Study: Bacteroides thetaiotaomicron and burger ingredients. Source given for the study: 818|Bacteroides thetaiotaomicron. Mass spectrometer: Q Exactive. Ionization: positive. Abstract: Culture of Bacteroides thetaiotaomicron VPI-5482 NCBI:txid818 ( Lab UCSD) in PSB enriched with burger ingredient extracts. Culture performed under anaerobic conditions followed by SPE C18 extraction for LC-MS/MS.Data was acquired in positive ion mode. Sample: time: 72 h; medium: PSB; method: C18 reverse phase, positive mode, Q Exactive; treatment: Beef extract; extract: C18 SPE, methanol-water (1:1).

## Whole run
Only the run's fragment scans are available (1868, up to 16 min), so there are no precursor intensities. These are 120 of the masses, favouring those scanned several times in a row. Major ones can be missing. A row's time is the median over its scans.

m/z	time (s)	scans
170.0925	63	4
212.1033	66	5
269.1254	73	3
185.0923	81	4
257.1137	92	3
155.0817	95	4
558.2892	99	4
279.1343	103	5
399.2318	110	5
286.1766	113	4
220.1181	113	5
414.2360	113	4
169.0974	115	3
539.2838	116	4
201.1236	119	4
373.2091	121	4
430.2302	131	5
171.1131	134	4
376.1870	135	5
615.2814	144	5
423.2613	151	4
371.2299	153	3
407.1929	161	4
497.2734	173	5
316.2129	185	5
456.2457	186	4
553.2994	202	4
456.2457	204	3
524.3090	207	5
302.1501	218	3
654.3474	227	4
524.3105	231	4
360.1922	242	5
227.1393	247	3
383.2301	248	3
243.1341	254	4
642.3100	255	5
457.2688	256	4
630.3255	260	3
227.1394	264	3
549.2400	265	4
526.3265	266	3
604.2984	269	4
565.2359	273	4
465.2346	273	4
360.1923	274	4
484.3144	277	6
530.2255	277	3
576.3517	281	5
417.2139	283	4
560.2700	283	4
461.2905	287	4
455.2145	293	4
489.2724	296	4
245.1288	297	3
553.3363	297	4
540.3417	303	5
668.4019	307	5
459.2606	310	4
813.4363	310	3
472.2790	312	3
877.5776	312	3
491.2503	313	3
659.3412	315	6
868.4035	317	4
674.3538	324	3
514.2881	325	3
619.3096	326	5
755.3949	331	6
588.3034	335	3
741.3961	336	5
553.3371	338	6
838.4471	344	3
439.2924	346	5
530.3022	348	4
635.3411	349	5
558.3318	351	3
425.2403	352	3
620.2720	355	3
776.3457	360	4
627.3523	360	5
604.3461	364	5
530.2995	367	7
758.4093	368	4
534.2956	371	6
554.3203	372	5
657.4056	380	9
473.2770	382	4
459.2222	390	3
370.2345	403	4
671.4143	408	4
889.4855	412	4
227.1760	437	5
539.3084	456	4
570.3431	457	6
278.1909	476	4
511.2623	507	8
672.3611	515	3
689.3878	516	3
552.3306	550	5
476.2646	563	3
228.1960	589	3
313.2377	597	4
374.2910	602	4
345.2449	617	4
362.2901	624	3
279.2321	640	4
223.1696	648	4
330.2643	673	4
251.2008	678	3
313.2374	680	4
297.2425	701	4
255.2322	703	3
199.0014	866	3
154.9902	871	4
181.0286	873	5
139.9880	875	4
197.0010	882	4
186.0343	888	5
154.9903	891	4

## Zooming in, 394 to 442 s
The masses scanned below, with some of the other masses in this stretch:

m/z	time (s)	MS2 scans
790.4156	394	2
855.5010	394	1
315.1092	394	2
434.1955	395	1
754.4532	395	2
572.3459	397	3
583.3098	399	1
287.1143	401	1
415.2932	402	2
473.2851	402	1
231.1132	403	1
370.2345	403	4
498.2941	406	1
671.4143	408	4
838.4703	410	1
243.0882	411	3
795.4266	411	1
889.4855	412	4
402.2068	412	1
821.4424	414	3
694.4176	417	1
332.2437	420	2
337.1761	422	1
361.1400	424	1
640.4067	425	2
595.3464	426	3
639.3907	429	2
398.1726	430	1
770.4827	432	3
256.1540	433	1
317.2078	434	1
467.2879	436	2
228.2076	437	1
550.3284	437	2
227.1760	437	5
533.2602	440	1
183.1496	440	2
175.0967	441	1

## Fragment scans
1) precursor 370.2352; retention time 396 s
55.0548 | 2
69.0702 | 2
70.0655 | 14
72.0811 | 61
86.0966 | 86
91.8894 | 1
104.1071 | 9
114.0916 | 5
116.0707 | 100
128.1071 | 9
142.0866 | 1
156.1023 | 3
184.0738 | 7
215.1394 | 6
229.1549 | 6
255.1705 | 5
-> Ion C18H32N3O5+, likely [M+H]+ of C18H31N3O5; structure open. Confidence 0.99. Likely class: Carboxylic acids and derivatives.
Peak assignments:
- 70.0655 C4H8N+
- 72.0811 C4H10N+
- 86.0966 C5H12N+
- 104.1071 C5H14NO+
- 114.0916 C6H12NO+
- 116.0707 C5H10NO2+
- 128.1071 C7H14NO+
- 215.1394 C10H19N2O3+
- 229.1549 C11H21N2O3+
- 255.1705 C13H23N2O3+

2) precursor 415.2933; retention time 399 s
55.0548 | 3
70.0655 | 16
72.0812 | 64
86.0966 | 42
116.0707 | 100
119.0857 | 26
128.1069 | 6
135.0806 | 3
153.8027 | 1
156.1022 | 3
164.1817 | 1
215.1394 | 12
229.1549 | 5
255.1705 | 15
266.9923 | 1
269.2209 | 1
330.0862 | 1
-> Low-mass fragments fit 128.1069 C7H14NO+, 119.0857 C9H11+, 116.0707 C5H10NO2+, 86.0966 C5H12N+, 72.0812 C4H10N+, 70.0655 C4H8N+. Possible markers: 86.0966 (leucine or isoleucine immonium), 70.0655 (proline immonium). Tentative formulas, best first: C18H44N2O6P+, score 0.17. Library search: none.

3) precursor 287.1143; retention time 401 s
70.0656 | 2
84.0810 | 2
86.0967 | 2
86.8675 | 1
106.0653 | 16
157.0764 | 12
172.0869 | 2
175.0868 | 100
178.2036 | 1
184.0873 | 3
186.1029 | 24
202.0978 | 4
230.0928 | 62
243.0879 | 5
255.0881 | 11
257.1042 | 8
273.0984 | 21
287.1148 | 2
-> Ion C14H15N4O3+, likely [M+H]+ of C14H14N4O3; structure open. Confidence 0.96. Likely class: Pteridines and derivatives.
Chance of each structure for C14H14N4O3 [M+H]+:
- 10-(methoxymethyl)-7,8-dimethylbenzo[g]pteridine-2,4-dione, COCn1c2nc(=O)[nH]c(=O)c-2nc2cc(C)c(C)cc21: 32%
- 10-(2-hydroxyethyl)-7,8-dimethylbenzo[g]pteridine-2,4-dione, Cc1cc2nc3c(=O)[nH]c(=O)nc-3n(CCO)c2cc1C: 8%
- COCn1c(=O)nc(O)c2nc3cc(C)c(C)cc3nc21 (in silico): 4%
- Cc1cc2c(cc1C)[n+]([O-])c1c(=O)n(C)c(=O)nc-1n2C: 3%
- not listed: 53%
Peak assignments:
- 106.0653 C7H8N+
- 157.0764 C10H9N2+
- 175.0868 C10H11N2O+
- 186.1029 C11H12N3+
- 202.0978 C11H12N3O+ (loss of C3H3NO2)
- 230.0928 C12H12N3O2+ (loss of C2H3NO)
- 243.0879 C12H11N4O2+ (loss of C2H4O)
- 255.0881 C13H11N4O2+ (loss of CH4O)
- 257.1042 C13H13N4O2+ (loss of CH2O)
- 273.0984 C13H13N4O3+ (loss of CH2)
- 287.1148 C14H15N4O3+ precursor

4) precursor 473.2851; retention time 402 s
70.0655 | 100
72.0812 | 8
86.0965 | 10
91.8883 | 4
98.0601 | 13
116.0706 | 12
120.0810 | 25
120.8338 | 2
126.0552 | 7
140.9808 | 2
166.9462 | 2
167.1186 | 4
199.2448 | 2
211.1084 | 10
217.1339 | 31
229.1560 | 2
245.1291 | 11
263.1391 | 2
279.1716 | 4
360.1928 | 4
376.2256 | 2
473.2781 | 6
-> Low-mass fragments fit 126.0552 C6H8NO2+, 120.0810 C8H10N+, 116.0706 C5H10NO2+, 98.0601 C5H8NO+, 86.0965 C5H12N+, 72.0812 C4H10N+, 70.0655 C4H8N+. Possible markers: 120.0810 (phenylalanine immonium), 70.0655 (proline immonium). Tentative formulas, best first: C23H41N2O8+, score 0.13. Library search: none.

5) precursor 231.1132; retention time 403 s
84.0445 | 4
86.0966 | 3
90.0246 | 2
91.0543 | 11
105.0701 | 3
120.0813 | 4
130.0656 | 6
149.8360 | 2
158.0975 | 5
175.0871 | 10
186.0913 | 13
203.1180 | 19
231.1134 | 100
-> Ion formula C13H15N2O2+; adduct and structure open. Confidence 0.99.
Chance of each structure:
- 3-benzyl-6-(2-hydroxyethyl)piperazine-2,5-dione, O=C1NC(Cc2ccccc2)C(=O)NC1CCO as [M+H-H2O]+: 12%
- O=C1NC2CCC(=O)N2C1Cc1ccccc1 as [M+H]+: 6%
- not listed: 82%
Peak assignments:
- 84.0445 C4H6NO+
- 91.0543 C7H7+
- 105.0701 C8H9+
- 120.0813 C8H10N+
- 130.0656 C9H8N+
- 158.0975 C11H12N+ (loss of C2H3NO2)
- 175.0871 C10H11N2O+ (loss of C3H4O)
- 186.0913 C12H12NO+ (loss of CH3NO)
- 203.1180 C12H15N2O+ (loss of CO)
- 231.1134 C13H15N2O2+ precursor

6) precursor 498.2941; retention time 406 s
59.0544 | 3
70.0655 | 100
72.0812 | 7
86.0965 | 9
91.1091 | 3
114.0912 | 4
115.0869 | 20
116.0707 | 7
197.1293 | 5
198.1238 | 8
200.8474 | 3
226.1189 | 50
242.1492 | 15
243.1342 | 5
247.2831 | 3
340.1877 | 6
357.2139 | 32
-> Low-mass fragments fit 116.0707 C5H10NO2+, 115.0869 C5H11N2O+, 86.0965 C5H12N+, 72.0812 C4H10N+, 70.0655 C4H8N+. Possible markers: 70.0655 (proline immonium). Tentative formulas, best first: C26H41N3NaO5+, score 0.10. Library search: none.

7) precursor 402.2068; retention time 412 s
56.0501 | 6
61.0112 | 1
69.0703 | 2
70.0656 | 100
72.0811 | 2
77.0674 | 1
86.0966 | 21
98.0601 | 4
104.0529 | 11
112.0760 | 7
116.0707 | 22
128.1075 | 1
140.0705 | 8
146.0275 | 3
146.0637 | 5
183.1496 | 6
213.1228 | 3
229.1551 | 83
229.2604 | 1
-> Ion C18H32N3O5S+, likely [M+H]+ of C18H31N3O5S; structure open. Confidence 0.99. Likely class: Carboxylic acids and derivatives.
Peak assignments:
- 56.0501 C3H6N+
- 70.0656 C4H8N+
- 86.0966 C5H12N+
- 104.0529 C4H10NS+
- 112.0760 C6H10NO+
- 116.0707 C5H10NO2+
- 140.0705 C7H10NO2+
- 146.0637 C6H12NOS+
- 183.1496 C10H19N2O+
- 229.1551 C11H21N2O3+

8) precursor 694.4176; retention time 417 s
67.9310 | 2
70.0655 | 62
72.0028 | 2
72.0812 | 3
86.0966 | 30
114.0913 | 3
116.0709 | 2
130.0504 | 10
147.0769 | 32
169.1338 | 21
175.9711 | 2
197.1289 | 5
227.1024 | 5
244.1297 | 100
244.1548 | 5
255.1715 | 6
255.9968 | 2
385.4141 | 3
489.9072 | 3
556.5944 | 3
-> Ion formula probably C33H56N7O9+. Confidence 0.61.
Peak assignments:
- 70.0655 C4H8N+
- 86.0966 C5H12N+
- 130.0504 C5H8NO3+
- 147.0769 C5H11N2O3+
- 169.1338 C9H17N2O+
- 197.1289 C10H17N2O2+
- 227.1024 C10H15N2O4+
- 244.1297 C10H18N3O4+
- 244.1548 C12H22NO4+
- 255.1715 C13H23N2O3+

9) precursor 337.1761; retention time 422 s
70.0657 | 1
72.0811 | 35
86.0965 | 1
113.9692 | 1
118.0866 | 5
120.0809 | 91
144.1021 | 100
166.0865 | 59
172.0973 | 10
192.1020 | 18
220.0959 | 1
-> Ion C17H25N2O5+, likely [M+H]+ of C17H24N2O5; structure open. Confidence 0.98.
Chance of each structure for C17H24N2O5 [M+H]+:
- CC(O)C(=O)NC(C(=O)NC(Cc1ccccc1)C(=O)O)C(C)C (in silico): 22%
- not listed: 78%
Peak assignments:
- 72.0811 C4H10N+
- 118.0866 C5H12NO2+
- 120.0809 C8H10N+
- 144.1021 C7H14NO2+
- 166.0865 C9H12NO2+
- 172.0973 C8H14NO3+
- 192.1020 C11H14NO2+

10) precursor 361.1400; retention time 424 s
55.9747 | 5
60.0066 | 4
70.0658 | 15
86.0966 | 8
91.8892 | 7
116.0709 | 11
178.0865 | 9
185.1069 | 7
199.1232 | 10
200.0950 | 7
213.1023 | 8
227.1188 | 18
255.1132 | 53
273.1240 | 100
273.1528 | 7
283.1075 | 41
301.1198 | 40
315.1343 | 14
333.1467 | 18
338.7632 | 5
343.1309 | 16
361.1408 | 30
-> Ion C18H21N2O6+, likely [M+H]+ of C18H20N2O6; structure open. Confidence 0.95.
Chance of each structure for C18H20N2O6 [M+H]+:
- CC1=C(CCC(=O)O)C(=Cc2[nH]c(C=O)c(C)c2CCC(=O)O)NC1=O (in silico): 9%
- Cc1c(-c2[nH]c(C=O)c(CCC(=O)O)c2C)[nH]c(C=O)c1CCC(=O)O (in silico): 3%
- Cc1c(C=O)[nH]c(-c2[nH]c(C=O)c(C)c2CCC(=O)O)c1CCC(=O)O (in silico): 3%
- not listed: 85%
Peak assignments:
- 70.0658 C4H8N+
- 86.0966 C5H12N+
- 116.0709 C5H10NO2+
- 178.0865 C10H12NO2+
- 185.1069 C12H13N2+
- 199.1232 C13H15N2+
- 213.1023 C13H13N2O+
- 227.1188 C14H15N2O+
- 255.1132 C15H15N2O2+
- 273.1240 C15H17N2O3+ (loss of C3H4O3)
- 283.1075 C16H15N2O3+ (loss of C2H6O3)
- 301.1198 C16H17N2O4+ (loss of C2H4O2)
- 315.1343 C17H19N2O4+ (loss of CH2O2)
- 361.1408 C18H21N2O6+ precursor

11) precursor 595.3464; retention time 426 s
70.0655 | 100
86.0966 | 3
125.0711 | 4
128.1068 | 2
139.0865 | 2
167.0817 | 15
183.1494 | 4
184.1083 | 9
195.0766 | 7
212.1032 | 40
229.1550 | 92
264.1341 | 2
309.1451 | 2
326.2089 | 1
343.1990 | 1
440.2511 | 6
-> Low-mass fragments fit 167.0817 C8H11N2O2+, 70.0655 C4H8N+. Possible markers: 70.0655 (proline immonium). Formula: undetermined. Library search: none.

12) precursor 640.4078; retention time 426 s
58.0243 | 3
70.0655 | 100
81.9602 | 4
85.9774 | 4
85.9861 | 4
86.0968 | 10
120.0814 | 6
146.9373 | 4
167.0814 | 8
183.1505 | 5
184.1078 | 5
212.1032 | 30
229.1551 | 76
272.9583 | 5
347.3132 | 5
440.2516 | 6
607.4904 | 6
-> Low-mass fragments fit 120.0814 C8H10N+, 86.0968 C5H12N+, 70.0655 C4H8N+. Possible markers: 70.0655 (proline immonium). Formula: undetermined. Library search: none.

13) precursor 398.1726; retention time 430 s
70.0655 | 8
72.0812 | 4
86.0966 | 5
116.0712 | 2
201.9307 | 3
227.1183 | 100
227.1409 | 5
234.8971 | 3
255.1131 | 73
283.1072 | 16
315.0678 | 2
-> Ion C21H24N3O5+, likely [M+H]+ of C21H23N3O5; structure open. Confidence 0.94. Likely class: Carboxylic acids and derivatives.
Peak assignments:
- 70.0655 C4H8N+
- 86.0966 C5H12N+
- 227.1183 C14H15N2O+
- 255.1131 C15H15N2O2+
- 283.1072 C16H15N2O3+

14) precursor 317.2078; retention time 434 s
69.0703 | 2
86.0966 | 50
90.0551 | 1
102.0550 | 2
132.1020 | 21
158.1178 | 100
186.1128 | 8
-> Ion C15H29N2O5+, likely [M+H]+ of C15H28N2O5; structure open. Confidence 0.99. Likely class: Carboxylic acids and derivatives.
Peak assignments:
- 86.0966 C5H12N+
- 132.1020 C6H14NO2+
- 158.1178 C8H16NO2+
- 186.1128 C9H16NO3+

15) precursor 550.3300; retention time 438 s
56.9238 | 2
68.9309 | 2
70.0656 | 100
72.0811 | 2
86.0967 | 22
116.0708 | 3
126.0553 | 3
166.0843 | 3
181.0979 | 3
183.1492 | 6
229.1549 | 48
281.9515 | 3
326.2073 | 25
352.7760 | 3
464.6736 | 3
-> Low-mass fragments fit 86.0967 C5H12N+, 70.0656 C4H8N+. Possible markers: 86.0967 (leucine or isoleucine immonium), 70.0656 (proline immonium). Formula: undetermined. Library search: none.

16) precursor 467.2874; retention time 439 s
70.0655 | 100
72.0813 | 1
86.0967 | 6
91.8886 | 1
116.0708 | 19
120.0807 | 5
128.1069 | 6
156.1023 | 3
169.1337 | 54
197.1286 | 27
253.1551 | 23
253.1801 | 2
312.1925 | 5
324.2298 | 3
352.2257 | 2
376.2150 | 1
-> Ion C23H39N4O6+, likely [M+H]+ of C23H38N4O6; structure open. Confidence 1.00. Likely class: Polypeptides.
Peak assignments:
- 70.0655 C4H8N+
- 86.0967 C5H12N+
- 116.0708 C5H10NO2+
- 120.0807 C8H10N+
- 128.1069 C7H14NO+
- 169.1337 C9H17N2O+
- 197.1286 C10H17N2O2+
- 253.1551 C13H21N2O3+
- 312.1925 C15H26N3O4+

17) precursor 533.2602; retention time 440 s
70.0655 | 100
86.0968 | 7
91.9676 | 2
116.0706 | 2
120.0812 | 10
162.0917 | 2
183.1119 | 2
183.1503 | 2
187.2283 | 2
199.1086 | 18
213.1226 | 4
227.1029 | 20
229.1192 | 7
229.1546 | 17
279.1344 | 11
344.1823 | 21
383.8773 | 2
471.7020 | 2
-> Low-mass fragments fit 120.0812 C8H10N+, 86.0968 C5H12N+, 70.0655 C4H8N+. Possible markers: 70.0655 (proline immonium). Formula: undetermined. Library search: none.

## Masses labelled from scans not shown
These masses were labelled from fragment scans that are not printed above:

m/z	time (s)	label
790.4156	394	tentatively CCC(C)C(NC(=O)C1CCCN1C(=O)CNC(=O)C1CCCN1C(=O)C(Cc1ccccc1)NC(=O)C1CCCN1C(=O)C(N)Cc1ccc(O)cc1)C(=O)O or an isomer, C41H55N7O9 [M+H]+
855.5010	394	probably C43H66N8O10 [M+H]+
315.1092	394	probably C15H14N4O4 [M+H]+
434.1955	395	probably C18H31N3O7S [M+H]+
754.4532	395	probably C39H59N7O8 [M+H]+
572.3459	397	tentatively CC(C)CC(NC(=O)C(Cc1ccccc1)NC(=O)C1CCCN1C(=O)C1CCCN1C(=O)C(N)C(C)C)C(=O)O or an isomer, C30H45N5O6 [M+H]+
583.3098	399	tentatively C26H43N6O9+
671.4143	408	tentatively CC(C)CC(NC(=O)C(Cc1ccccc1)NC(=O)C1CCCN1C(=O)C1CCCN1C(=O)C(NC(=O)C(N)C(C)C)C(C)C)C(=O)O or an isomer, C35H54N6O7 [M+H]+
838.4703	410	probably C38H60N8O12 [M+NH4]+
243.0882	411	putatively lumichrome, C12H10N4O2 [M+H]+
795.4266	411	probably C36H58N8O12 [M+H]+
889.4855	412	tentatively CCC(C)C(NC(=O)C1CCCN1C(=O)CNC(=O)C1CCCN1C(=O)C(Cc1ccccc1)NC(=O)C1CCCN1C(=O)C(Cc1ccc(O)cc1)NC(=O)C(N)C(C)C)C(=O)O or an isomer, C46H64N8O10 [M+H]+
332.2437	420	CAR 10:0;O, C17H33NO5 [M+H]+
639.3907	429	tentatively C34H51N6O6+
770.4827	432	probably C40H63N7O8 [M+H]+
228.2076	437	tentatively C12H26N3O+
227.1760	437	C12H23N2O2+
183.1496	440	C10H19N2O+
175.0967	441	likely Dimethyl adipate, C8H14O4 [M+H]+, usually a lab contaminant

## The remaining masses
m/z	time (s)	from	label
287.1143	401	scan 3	probably C14H14N4O3 [M+H]+
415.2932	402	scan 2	no label
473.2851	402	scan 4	no label
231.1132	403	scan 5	C13H15N2O2+
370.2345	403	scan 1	probably C18H31N3O5 [M+H]+
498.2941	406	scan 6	no label
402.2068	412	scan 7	probably C18H31N3O5S [M+H]+
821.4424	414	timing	probably [M+H]+ of the molecule that gives 838.4703 (C38H60N8O12)
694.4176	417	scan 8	tentatively C33H56N7O9+
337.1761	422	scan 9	probably C17H24N2O5 [M+H]+
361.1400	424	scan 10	probably C18H20N2O6 [M+H]+
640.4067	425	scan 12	no label
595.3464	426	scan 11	no label
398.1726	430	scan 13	probably C21H23N3O5 [M+H]+
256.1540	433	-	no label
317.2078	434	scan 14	probably C15H28N2O5 [M+H]+
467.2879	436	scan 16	probably C23H38N4O6 [M+H]+
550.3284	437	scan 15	no label
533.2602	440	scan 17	no label

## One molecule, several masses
- At 410 s, 2 masses probably come from one molecule, C38H60N8O12: 838.4703 [M+NH4]+ and 821.4424 [M+H]+.